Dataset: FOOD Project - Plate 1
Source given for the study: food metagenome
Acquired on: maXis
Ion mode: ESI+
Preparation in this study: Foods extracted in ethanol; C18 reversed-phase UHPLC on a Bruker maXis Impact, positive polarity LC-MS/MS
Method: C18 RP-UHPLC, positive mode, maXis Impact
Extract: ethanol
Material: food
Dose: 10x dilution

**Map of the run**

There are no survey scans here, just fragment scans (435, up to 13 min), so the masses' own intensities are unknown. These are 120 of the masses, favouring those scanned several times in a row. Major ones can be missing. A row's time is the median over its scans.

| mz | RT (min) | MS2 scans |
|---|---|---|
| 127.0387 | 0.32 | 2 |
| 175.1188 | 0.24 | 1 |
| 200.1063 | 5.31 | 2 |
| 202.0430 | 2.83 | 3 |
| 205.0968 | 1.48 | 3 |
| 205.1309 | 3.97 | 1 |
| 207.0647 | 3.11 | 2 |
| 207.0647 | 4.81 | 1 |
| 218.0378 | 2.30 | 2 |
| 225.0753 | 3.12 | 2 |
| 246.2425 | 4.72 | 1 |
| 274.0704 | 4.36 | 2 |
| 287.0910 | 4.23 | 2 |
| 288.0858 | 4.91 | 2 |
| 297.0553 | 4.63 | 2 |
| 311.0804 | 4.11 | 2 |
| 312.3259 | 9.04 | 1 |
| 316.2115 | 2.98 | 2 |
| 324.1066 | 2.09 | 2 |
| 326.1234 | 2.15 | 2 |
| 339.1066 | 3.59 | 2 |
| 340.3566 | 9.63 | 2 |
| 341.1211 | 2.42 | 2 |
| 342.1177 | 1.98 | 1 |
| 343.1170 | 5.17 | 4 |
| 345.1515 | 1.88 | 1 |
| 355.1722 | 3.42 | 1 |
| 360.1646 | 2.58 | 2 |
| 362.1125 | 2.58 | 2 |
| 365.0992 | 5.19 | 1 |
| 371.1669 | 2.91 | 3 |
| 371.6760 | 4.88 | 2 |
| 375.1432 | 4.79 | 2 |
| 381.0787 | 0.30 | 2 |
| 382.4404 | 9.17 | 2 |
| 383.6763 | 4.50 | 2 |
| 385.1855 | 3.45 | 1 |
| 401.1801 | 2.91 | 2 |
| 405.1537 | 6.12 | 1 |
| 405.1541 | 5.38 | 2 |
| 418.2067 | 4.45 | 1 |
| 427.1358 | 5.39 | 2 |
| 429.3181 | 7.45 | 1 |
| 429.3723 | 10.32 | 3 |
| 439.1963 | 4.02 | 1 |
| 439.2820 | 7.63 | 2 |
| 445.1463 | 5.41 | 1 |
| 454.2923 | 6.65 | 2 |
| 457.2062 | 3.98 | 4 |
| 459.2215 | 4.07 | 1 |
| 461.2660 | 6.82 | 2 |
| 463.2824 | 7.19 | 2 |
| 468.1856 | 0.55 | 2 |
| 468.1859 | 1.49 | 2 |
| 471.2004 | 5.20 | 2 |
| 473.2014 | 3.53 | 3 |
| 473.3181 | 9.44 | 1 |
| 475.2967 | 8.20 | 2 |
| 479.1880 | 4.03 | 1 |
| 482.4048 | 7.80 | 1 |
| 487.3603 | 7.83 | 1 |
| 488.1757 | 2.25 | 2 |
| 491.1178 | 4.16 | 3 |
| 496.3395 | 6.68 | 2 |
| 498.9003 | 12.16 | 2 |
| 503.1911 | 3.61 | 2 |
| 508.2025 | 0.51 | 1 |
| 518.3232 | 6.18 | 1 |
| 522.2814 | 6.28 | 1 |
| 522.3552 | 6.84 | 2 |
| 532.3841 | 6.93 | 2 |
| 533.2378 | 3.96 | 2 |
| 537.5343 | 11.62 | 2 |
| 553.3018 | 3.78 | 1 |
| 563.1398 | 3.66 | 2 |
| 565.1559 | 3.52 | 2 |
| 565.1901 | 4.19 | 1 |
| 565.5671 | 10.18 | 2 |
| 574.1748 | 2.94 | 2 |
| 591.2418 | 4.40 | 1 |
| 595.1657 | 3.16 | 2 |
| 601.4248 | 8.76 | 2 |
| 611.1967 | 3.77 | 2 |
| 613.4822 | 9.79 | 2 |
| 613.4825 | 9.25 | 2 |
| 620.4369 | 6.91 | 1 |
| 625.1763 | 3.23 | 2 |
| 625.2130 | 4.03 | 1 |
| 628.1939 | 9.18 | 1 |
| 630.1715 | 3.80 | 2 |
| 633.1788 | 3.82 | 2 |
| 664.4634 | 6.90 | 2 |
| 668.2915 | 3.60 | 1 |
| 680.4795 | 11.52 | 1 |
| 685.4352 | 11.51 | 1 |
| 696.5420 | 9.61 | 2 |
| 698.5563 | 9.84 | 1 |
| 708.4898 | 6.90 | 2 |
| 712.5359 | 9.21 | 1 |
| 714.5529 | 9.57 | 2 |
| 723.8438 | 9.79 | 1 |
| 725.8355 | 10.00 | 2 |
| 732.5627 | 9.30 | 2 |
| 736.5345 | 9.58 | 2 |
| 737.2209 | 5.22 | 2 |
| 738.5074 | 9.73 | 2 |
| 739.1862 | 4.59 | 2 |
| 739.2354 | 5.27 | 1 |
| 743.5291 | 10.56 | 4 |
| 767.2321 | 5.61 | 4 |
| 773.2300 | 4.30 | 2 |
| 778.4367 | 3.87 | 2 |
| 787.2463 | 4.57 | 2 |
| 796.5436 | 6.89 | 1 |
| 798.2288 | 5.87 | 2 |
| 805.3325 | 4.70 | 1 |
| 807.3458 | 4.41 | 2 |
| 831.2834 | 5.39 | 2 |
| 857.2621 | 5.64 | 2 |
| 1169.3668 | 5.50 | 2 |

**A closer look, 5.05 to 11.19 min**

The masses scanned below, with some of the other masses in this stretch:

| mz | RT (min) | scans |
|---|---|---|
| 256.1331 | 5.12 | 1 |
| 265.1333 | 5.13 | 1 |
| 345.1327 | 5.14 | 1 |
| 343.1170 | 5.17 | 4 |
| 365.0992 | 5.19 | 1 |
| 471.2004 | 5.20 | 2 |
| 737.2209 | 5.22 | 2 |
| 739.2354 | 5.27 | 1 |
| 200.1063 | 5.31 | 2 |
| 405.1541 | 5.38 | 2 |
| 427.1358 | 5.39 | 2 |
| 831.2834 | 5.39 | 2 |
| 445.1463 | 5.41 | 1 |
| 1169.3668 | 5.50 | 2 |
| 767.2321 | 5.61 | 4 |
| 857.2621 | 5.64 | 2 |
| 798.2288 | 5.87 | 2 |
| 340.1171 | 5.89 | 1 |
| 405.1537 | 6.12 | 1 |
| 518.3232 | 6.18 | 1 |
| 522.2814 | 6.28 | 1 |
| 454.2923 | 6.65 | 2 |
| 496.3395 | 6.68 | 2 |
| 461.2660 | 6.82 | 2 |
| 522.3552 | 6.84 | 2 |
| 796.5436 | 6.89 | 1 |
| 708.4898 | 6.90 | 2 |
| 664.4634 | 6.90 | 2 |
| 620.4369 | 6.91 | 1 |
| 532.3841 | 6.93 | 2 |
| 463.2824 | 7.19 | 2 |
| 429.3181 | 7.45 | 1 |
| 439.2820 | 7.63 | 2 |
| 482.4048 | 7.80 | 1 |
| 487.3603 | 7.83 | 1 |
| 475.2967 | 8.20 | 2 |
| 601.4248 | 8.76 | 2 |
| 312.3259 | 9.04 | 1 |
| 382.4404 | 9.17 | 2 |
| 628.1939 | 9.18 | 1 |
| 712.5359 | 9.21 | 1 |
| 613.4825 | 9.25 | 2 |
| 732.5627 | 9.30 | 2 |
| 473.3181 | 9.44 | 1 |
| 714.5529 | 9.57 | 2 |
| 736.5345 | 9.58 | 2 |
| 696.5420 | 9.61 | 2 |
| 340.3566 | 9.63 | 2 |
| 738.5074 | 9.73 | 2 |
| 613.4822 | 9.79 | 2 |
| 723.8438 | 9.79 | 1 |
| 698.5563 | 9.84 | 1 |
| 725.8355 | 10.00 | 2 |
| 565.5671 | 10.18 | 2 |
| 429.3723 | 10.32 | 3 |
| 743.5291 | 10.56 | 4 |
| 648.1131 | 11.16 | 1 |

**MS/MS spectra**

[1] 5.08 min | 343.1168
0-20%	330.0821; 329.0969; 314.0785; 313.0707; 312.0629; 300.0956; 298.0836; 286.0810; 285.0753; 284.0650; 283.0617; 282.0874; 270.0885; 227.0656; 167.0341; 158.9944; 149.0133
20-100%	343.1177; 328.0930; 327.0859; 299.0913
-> 5,7,3',4'-Tetramethoxyflavone, C19H18O6, [M+H]+, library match (level 2). SMILES c1cc(OC)c(OC)cc1-c1cc(=O)c2c(OC)cc(OC)cc2o1 Isomers are not excluded. Class: Phenylpropanoids and polyketides / Flavonoids.
Peak formulas, by exact mass:
343.1177: C19H19O6+ precursor
328.0930: C18H16O6+•
327.0859: C18H15O6+ loss of CH4
313.0707: C17H13O6+ loss of C2H6
299.0913: C17H15O5+ loss of C2H4O
298.0836: C17H14O5+•
167.0341: C8H7O4+ loss of C11H12O2

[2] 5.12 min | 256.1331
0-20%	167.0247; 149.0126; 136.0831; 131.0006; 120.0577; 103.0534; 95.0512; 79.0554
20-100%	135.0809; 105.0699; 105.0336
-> The ion is C16H18NO2+. Estimated probability 1.00. Likely class: Benzene and substituted derivatives.
Peak formulas, by exact mass:
135.0809: C9H11O+ loss of C7H7NO
105.0699: C8H9+ loss of C8H9NO2
105.0336: C7H5O+ loss of C9H13NO
103.0534: C8H7+ loss of C8H11NO2

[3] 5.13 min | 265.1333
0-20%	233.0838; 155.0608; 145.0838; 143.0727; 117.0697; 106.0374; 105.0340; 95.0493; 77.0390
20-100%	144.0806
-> [M+H]+ of C17H16N2O, probably N-[2-(1H-indol-3-yl)ethyl]benzamide, O=C(NCCc1c[nH]c2ccccc12)c1ccccc1. Estimated probability 0.73. Likely class: Indoles and derivatives.
Possible structures for C17H16N2O [M+H]+ (probability):
N-[2-(1H-indol-3-yl)ethyl]benzamide, O=C(NCCc1c[nH]c2ccccc12)c1ccccc1: 0.73
other: 0.27
Peak formulas, by exact mass:
144.0806: C10H10N+ from *CCc1c[nH]c2ccccc12
117.0697: C9H9+ loss of C8H8N2O
105.0340: C7H5O+ benzoyl

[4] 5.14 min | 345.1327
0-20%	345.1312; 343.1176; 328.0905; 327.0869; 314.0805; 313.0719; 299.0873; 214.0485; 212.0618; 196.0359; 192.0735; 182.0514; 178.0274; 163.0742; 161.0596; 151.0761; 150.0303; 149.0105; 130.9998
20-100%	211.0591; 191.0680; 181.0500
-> Likely formula C19H20O6 ([M+H]+, ion C19H21O6+). Estimated probability 0.90.
Peak formulas, by exact mass:
345.1312: C19H21O6+ precursor
211.0591: C10H11O5+ loss of C9H10O
196.0359: C9H8O5+•
181.0500: C9H9O4+ loss of C10H12O2
163.0742: C10H11O2+ loss of C9H10O4
161.0596: C10H9O2+ loss of C9H12O4
151.0761: C9H11O2+ loss of C10H10O4

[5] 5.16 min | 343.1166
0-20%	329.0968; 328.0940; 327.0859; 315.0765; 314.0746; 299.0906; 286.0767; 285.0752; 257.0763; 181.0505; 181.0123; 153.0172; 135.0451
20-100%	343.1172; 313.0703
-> C19H18O6, seen as [M+H]+. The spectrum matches 6-Demethoxytangeretin, COc1ccc(-c2cc(=O)c3c(OC)cc(OC)c(OC)c3o2)cc1 (MSI level 2). Compound class: Phenylpropanoids and polyketides > Flavonoids.
Peak formulas, by exact mass:
343.1172: C19H19O6+ precursor
328.0940: C18H16O6+•
327.0859: C18H15O6+ loss of CH4
313.0703: C17H13O6+ loss of C2H6
299.0906: C17H15O5+ loss of C2H4O
285.0752: C16H13O5+ loss of C3H6O
181.0123: C8H5O5+ loss of C11H14O
153.0172: C7H5O4+ loss of C12H14O2

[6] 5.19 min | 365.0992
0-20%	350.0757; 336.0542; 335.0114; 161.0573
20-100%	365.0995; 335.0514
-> Elutes with scan 1, and together they fit one molecule, C19H18O6, as [M+H]+ there and [M+Na]+ here. Without that clue: Tentatively 6-Demethoxytangeretin, COc1ccc(-c2cc(=O)c3c(OC)cc(OC)c(OC)c3o2)cc1 or a related isomer (C19H18O6, [M+Na]+). Estimated probability 0.62. Likely class: Flavonoids.
Peak formulas, by exact mass:
365.0995: C19H18NaO6+ precursor
350.0757: C18H15NaO6+•
335.0514: C17H12NaO6+ loss of C2H6
161.0573: C8H10NaO2+

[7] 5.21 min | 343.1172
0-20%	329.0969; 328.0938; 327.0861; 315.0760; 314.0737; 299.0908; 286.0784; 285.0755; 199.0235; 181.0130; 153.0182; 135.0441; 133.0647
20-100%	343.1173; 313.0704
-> Neutral formula C19H18O6 ([M+H]+); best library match 6-Demethoxytangeretin, SMILES COc1ccc(-c2cc(=O)c3c(OC)cc(OC)c(OC)c3o2)cc1. Isomers are not excluded. Compound class: Phenylpropanoids and polyketides > Flavonoids.
Peak formulas, by exact mass:
343.1173: C19H19O6+ precursor
327.0861: C18H15O6+ loss of CH4
313.0704: C17H13O6+ loss of C2H6
299.0908: C17H15O5+ loss of C2H4O
285.0755: C16H13O5+ loss of C3H6O
199.0235: C8H7O6+ loss of C11H12
181.0130: C8H5O5+ loss of C11H14O
153.0182: C7H5O4+ loss of C12H14O2
135.0441: C8H7O2+
133.0647: C9H9O+

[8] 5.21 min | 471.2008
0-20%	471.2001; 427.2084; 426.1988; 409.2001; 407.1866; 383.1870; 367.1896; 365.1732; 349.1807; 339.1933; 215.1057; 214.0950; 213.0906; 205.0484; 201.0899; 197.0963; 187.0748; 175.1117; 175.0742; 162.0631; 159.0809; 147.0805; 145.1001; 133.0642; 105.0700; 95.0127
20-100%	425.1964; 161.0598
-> [M+H]+ of C26H30O8. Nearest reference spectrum Limonin, CC1(C)OC2CC(=O)OCC23C1CC(=O)C1(C)C3CCC2(C)C(c3ccoc3)OC(=O)C3OC321; the fit is partial, so an isomer is as likely. Compound class: Lipids and lipid-like molecules / Prenol lipids.
Peak formulas, by exact mass:
471.2001: C26H31O8+ precursor
425.1964: C25H29O6+ loss of CH2O2
409.2001: C25H29O5+ loss of CH2O3
367.1896: C23H27O4+ loss of C3H4O4
365.1732: C23H25O4+ loss of C3H6O4
349.1807: C23H25O3+ loss of C3H6O5
215.1057: C14H15O2+
213.0906: C14H13O2+
205.0484: C11H9O4+
201.0899: C13H13O2+
197.0963: C14H13O+
187.0748: C12H11O2+
175.0742: C11H11O2+
161.0598: C10H9O2+
159.0809: C11H11O+
147.0805: C10H11O+
133.0642: C9H9O+
105.0700: C8H9+
95.0127: C5H3O2+

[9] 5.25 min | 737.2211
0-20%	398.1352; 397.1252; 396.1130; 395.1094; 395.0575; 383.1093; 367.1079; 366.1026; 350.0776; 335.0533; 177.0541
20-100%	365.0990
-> Precursor ion composition C22H46N2O23P+; no structure assigned.
Peak formulas, by exact mass:
365.0990: C14H22O9P+

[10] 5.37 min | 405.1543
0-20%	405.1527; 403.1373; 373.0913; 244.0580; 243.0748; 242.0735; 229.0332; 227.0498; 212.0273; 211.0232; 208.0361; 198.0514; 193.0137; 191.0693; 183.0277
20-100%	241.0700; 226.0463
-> Likely formula C21H24O8 ([M+H]+, ion C21H25O8+). Estimated probability 0.99.
Possible structures for C21H24O8 [M+H]+ (probability):
Citromitin, COc1ccc(C2CC(=O)c3c(OC)c(OC)c(OC)c(OC)c3O2)cc1OC: 0.36
COc1c(C)cc(C2CC(=O)c3c(OC)c(OC)c(OC)c(OC)c3O2)cc1O: 0.05
COc1ccc(C=CC(=O)c2c(O)c(OC)c(OC)c(OC)c2OC)cc1OC: 0.05
other: 0.54
Peak formulas, by exact mass:
405.1527: C21H25O8+ precursor
241.0700: C11H13O6+ loss of C10H12O2
229.0332: C9H9O7+ loss of C12H16O
226.0463: C10H10O6+•
211.0232: C9H7O6+ loss of C12H18O2
191.0693: C11H11O3+
183.0277: C8H7O5+

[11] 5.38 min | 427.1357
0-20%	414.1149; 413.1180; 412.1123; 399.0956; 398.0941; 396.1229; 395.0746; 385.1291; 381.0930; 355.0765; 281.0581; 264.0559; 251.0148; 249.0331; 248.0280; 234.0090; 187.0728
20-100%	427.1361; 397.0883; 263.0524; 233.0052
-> Appears at about the same time as scan 10, and the two masses fit one molecule, C21H24O8, as [M+H]+ there and [M+Na]+ here. So this ion is probably C21H24NaO8+.
Possible structures for C21H24O8 [M+Na]+ (probability):
Citromitin, COc1ccc(C2CC(=O)c3c(OC)c(OC)c(OC)c(OC)c3O2)cc1OC: 0.31
COc1c(C)cc(C2CC(=O)c3c(OC)c(OC)c(OC)c(OC)c3O2)cc1O: 0.04
other: 0.65
Peak formulas, by exact mass:
427.1361: C21H24NaO8+ precursor
412.1123: C20H21NaO8+•
397.0883: C19H18NaO8+ loss of C2H6
381.0930: C19H18NaO7+ loss of C2H6O
263.0524: C11H12NaO6+ loss of C10H12O2
248.0280: C10H9NaO6+•
233.0052: C9H6NaO6+ loss of C12H18O2

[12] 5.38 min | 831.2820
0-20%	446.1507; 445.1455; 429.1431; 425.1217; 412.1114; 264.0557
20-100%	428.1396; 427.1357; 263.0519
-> Elutes with scan 10, and the two masses fit one molecule, C21H24O8, as [M+H]+ there and [2M+Na]+ here. That would make the ion C42H48NaO16+.
Peak formulas, by exact mass:
445.1455: C21H26NaO9+
427.1357: C21H24NaO8+
263.0519: C11H12NaO6+

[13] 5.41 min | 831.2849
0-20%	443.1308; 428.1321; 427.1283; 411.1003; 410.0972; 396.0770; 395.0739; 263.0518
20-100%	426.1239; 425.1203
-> Elutes with scan 10, and the two masses fit one molecule, C21H24O8, as [M+H]+ there and [2M+Na]+ here. That would make the ion C42H48NaO16+.
Peak formulas, by exact mass:
426.1239: C30H18O3+•
425.1203: C21H22NaO8+
410.0972: C20H19NaO8+•
395.0739: C19H16NaO8+

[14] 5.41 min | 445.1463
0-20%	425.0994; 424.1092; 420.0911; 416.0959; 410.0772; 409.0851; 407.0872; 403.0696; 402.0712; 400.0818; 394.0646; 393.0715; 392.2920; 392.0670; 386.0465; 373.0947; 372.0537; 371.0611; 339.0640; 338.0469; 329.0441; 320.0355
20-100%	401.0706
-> The ion is C21H26NaO9+. Another ion of the same compound would help confirm this. Much of the strong signal is not assigned to this ion.

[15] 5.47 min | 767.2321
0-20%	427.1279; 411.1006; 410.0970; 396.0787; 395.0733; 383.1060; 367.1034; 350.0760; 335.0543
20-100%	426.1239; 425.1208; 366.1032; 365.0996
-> The ion is C40H40NaO14+. Estimated probability 0.96.
Possible structures for C20H20O7 [2M+Na]+ (probability):
Tangeritin, COc1ccc(-c2cc(=O)c3c(OC)c(OC)c(OC)c(OC)c3o2)cc1: 0.17
other: 0.83
Peak formulas, by exact mass:
425.1208: C21H22NaO8+
410.0970: C20H19NaO8+•
395.0733: C19H16NaO8+
365.0996: C19H18NaO6+

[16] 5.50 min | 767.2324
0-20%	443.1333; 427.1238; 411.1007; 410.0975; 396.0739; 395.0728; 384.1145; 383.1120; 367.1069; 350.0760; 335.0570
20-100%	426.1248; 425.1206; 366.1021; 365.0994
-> The ion is C40H40NaO14+. Estimated probability 0.96.
Possible structures for C20H20O7 [2M+Na]+ (probability):
Tangeritin, COc1ccc(-c2cc(=O)c3c(OC)c(OC)c(OC)c(OC)c3o2)cc1: 0.17
other: 0.83
Peak formulas, by exact mass:
425.1206: C21H22NaO8+
395.0728: C19H16NaO8+
365.0994: C19H18NaO6+

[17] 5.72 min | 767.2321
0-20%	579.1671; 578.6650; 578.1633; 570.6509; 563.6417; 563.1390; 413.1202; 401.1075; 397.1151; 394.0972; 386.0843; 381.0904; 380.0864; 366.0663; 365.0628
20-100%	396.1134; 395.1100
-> The ion is C40H40NaO14+. Estimated probability 1.00. Likely class: Flavonoids.
Peak formulas, by exact mass:
395.1100: C20H20NaO7+
380.0864: C19H17NaO7+•
365.0628: C18H14NaO7+

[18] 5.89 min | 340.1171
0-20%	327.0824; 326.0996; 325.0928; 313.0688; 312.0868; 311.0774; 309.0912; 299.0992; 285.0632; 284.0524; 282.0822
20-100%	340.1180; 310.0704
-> Tentative formulas, best first: C19H18NO5+ 0.70. Assuming C19H18NO5+: assigned product ions: 312.0868 C17H14NO5+, 310.0704 C17H12NO5+.

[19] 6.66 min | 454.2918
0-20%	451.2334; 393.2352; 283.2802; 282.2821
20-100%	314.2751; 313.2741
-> Fragments are those of a lysophosphatidylethanolamine. Mass fits LPE 16:0, C21H44NO7P, as [M+H]+. Branching and the place of the chain on the backbone are not determined.
Peak formulas, by exact mass:
313.2741: C19H37O3+ loss of C2H8NO4P

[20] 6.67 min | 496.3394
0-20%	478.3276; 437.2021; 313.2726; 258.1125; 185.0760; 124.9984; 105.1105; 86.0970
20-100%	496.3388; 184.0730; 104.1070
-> Level 3: LPC 16:0 | C24H50NO7P | [M+H]+. Branching and the place of the chain on the backbone are not determined.
Peak formulas, by exact mass:
496.3388: C24H51NO7P+ precursor
313.2726: C19H37O3+ loss of C5H14NO4P
184.0730: C5H15NO4P+
104.1070: C5H14NO+
86.0970: C5H12N+

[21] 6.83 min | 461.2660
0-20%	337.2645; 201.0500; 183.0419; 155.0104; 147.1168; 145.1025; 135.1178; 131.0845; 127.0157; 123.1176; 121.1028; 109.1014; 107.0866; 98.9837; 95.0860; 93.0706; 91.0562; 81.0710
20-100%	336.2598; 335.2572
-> Likely formula C23H41O7P ([M+H]+, ion C23H42O7P+). Estimated probability 1.00. Likely class: Glycerophospholipids.
Possible structures for C23H41O7P [M+H]+ (probability):
CCC=CCC=CCC=CCCCCCCCC(=O)OCC(O)COP(=O)(O)OCC: 0.44
CCC=CCC=CCC=CCCCCCCCC(=O)OC(CO)COP(=O)(O)OCC (in silico): 0.04
other: 0.52
Peak formulas, by exact mass:
335.2572: C21H35O3+ loss of C2H7O4P
183.0419: C5H12O5P+
155.0104: C3H8O5P+
147.1168: C11H15+
127.0157: C2H8O4P+
123.1176: C9H15+
109.1014: C8H13+
98.9837: H4O4P+
95.0860: C7H11+
93.0706: C7H9+

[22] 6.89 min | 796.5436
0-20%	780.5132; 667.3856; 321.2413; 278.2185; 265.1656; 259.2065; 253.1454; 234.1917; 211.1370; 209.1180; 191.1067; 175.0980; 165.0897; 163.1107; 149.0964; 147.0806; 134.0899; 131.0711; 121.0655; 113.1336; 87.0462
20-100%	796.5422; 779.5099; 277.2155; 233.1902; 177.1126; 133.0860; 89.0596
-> [M+NH4]+ of C40H74O14; best candidate, uncertain: Triton X-100.13, CC(C)(C)CC(C)(C)c1ccc(OCCOCCOCCOCCOCCOCCOCCOCCOCCOCCOCCOCCOCCO)cc1. Estimated probability 0.53.
Possible structures for C40H74O14 [M+NH4]+ (probability):
Triton X-100.13, CC(C)(C)CC(C)(C)c1ccc(OCCOCCOCCOCCOCCOCCOCCOCCOCCOCCOCCOCCOCCO)cc1: 0.53
CCCCCCCCc1ccc(OCCOCCOCCOCCOCCOCCOCCOCCOCCOCCOCCOCCOCCO)cc1: 0.11
other: 0.36
Peak formulas, by exact mass:
796.5422: C40H78NO14+ precursor
321.2413: C20H33O3+
277.2155: C18H29O2+
233.1902: C16H25O+
191.1067: C12H15O2+
177.1126: C8H17O4+
163.1107: C11H15O+
149.0964: C10H13O+
147.0806: C10H11O+
133.0860: C6H13O3+
131.0711: C6H11O3+
121.0655: C8H9O+
89.0596: C4H9O2+

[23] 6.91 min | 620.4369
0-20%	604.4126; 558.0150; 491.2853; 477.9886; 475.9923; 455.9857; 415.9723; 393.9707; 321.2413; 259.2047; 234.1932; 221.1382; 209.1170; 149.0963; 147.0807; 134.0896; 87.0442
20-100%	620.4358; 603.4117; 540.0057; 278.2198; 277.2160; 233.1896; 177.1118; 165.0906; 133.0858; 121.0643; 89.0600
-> Tentatively CCCCCCCCc1ccc(OCCOCCOCCOCCOCCOCCOCCOCCOCCO)cc1 or a related isomer (C32H58O10, [M+NH4]+). Estimated probability 0.52. Likely class: Benzene and substituted derivatives.
Peak formulas, by exact mass:
620.4358: C32H62NO10+ precursor
603.4117: C32H59O10+ loss of NH3
491.2853: C24H43O10+ loss of C8H19N
321.2413: C20H33O3+
277.2160: C18H29O2+
259.2047: C18H27O+
233.1896: C16H25O+
221.1382: C10H21O5+
209.1170: C12H17O3+
177.1118: C8H17O4+
165.0906: C10H13O2+
149.0963: C10H13O+
147.0807: C10H11O+
133.0858: C6H13O3+
121.0643: C8H9O+
89.0600: C4H9O2+
87.0442: C4H7O2+

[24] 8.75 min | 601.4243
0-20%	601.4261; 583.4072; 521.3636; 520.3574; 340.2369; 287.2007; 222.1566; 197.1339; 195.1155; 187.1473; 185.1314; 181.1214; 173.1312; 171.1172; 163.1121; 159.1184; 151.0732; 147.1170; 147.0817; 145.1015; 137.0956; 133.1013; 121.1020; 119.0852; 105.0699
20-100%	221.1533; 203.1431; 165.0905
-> Tentative composition C40H57O4+. Estimated probability 0.79.
Peak formulas, by exact mass:
601.4261: C40H57O4+ precursor
521.3636: C34H49O4+ loss of C6H8
287.2007: C19H27O2+
221.1533: C14H21O2+
203.1431: C14H19O+
187.1473: C14H19+
185.1314: C14H17+
181.1214: C11H17O2+
171.1172: C13H15+
165.0905: C10H13O2+
163.1121: C11H15O+
147.1170: C11H15+
145.1015: C11H13+
137.0956: C9H13O+
133.1013: C10H13+
121.1020: C9H13+
119.0852: C9H11+
105.0699: C8H9+

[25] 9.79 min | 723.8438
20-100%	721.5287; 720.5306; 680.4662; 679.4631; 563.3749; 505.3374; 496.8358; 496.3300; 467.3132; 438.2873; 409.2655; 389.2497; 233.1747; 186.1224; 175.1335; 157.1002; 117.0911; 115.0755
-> Low-mass fragments fit 117.0911 C6H13O2+, 115.0755 C6H11O2+.

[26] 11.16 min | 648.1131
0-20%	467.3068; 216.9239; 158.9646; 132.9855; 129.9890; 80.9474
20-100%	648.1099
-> Reads as inorganic or metal-containing ion. Estimated probability 0.65.

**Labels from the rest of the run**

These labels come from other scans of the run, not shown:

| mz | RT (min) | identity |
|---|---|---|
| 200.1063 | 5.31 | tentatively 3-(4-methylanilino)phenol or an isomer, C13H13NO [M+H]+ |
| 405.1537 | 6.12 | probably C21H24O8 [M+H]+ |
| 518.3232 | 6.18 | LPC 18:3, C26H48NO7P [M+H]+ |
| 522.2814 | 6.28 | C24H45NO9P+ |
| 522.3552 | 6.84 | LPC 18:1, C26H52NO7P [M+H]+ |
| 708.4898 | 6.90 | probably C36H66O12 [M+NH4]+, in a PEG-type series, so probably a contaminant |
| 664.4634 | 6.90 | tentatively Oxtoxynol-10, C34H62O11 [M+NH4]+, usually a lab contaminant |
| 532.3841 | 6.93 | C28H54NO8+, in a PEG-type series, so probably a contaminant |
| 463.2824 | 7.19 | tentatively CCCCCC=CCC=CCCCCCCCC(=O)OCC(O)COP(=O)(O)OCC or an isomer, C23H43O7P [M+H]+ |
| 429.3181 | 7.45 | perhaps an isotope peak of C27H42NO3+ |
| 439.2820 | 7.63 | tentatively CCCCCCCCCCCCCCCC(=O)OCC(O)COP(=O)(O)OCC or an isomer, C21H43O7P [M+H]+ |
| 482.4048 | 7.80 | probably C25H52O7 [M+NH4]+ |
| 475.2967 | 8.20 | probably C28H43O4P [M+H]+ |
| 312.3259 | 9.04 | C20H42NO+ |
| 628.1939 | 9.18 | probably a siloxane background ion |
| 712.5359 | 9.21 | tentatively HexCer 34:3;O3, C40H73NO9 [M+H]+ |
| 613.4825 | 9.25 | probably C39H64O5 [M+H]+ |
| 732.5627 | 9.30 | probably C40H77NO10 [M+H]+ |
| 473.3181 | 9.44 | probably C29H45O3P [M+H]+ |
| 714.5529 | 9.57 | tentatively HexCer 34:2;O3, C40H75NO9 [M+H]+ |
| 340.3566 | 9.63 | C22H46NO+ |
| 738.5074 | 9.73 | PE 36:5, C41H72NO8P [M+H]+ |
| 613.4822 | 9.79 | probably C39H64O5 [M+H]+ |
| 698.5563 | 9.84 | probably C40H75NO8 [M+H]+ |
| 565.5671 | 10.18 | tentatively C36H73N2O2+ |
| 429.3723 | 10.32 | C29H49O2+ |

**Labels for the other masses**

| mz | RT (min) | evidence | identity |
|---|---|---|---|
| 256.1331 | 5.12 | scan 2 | C16H18NO2+ |
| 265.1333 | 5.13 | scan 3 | likely N-[2-(1H-indol-3-yl)ethyl]benzamide, C17H16N2O [M+H]+ |
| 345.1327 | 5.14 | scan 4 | probably C19H20O6 [M+H]+ |
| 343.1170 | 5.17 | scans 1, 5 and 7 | putatively 5,7,3',4'-Tetramethoxyflavone, C19H18O6 [M+H]+ |
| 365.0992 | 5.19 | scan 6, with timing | tentatively 6-Demethoxytangeretin or an isomer, C19H18O6 [M+Na]+, though it may just be [M+Na]+ of the molecule that gives 343.1170 (putatively 5,7,3',4'-Tetramethoxyflavone) |
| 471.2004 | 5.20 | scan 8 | tentatively Limonin or an isomer, C26H30O8 [M+H]+ |
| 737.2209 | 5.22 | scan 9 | C22H46N2O23P+ |
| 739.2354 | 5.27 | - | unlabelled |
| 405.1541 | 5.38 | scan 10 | probably C21H24O8 [M+H]+ |
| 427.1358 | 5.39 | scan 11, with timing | probably [M+Na]+ of the molecule that gives 405.1541 (C21H24O8) |
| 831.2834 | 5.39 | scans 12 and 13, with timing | probably [2M+Na]+ of the molecule that gives 405.1541 (C21H24O8) |
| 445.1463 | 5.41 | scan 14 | probably C21H26NaO9+ (the spectrum may be mixed) |
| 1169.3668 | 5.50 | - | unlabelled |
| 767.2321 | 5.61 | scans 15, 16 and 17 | C40H40NaO14+ |
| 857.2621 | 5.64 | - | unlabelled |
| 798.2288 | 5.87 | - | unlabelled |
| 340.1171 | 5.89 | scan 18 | unlabelled |
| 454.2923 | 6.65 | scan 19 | LPE 16:0, C21H44NO7P [M+H]+ |
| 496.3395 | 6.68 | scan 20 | LPC 16:0, C24H50NO7P [M+H]+ |
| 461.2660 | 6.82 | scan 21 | probably C23H41O7P [M+H]+ |
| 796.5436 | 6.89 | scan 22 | tentatively Triton X-100.13, C40H74O14 [M+NH4]+, usually a lab contaminant |
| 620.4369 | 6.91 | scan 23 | tentatively CCCCCCCCc1ccc(OCCOCCOCCOCCOCCOCCOCCOCCOCCO)cc1 or an isomer, C32H58O10 [M+NH4]+, usually a lab contaminant |
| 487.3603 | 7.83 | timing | probably [M+Na]+ of the molecule that gives 482.4048 (C25H52O7) |
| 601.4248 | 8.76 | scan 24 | tentatively C40H57O4+ |
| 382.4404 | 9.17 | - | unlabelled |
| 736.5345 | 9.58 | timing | probably [M+Na]+ of the molecule that gives 714.5529 (tentatively HexCer 34:2;O3) |
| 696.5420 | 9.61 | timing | probably [M+H-H2O]+ of the molecule that gives 714.5529 (tentatively HexCer 34:2;O3) |
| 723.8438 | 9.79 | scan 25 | unlabelled |
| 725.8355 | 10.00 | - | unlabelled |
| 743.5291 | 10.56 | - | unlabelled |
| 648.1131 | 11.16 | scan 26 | probably an inorganic or metal-containing ion |

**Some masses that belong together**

- At 5.38 min, 3 masses probably come from one molecule, C21H24O8: 405.1541 [M+H]+, 427.1358 [M+Na]+ and 831.2834 [2M+Na]+.
- At 7.80 min, 2 masses probably come from one molecule, C25H52O7: 482.4048 [M+NH4]+ and 487.3603 [M+Na]+.
- At 9.57 min, 3 masses probably come from one molecule, tentatively HexCer 34:2;O3 (C40H75NO9): 714.5529 [M+H]+, 736.5345 [M+Na]+ and 696.5420 [M+H-H2O]+.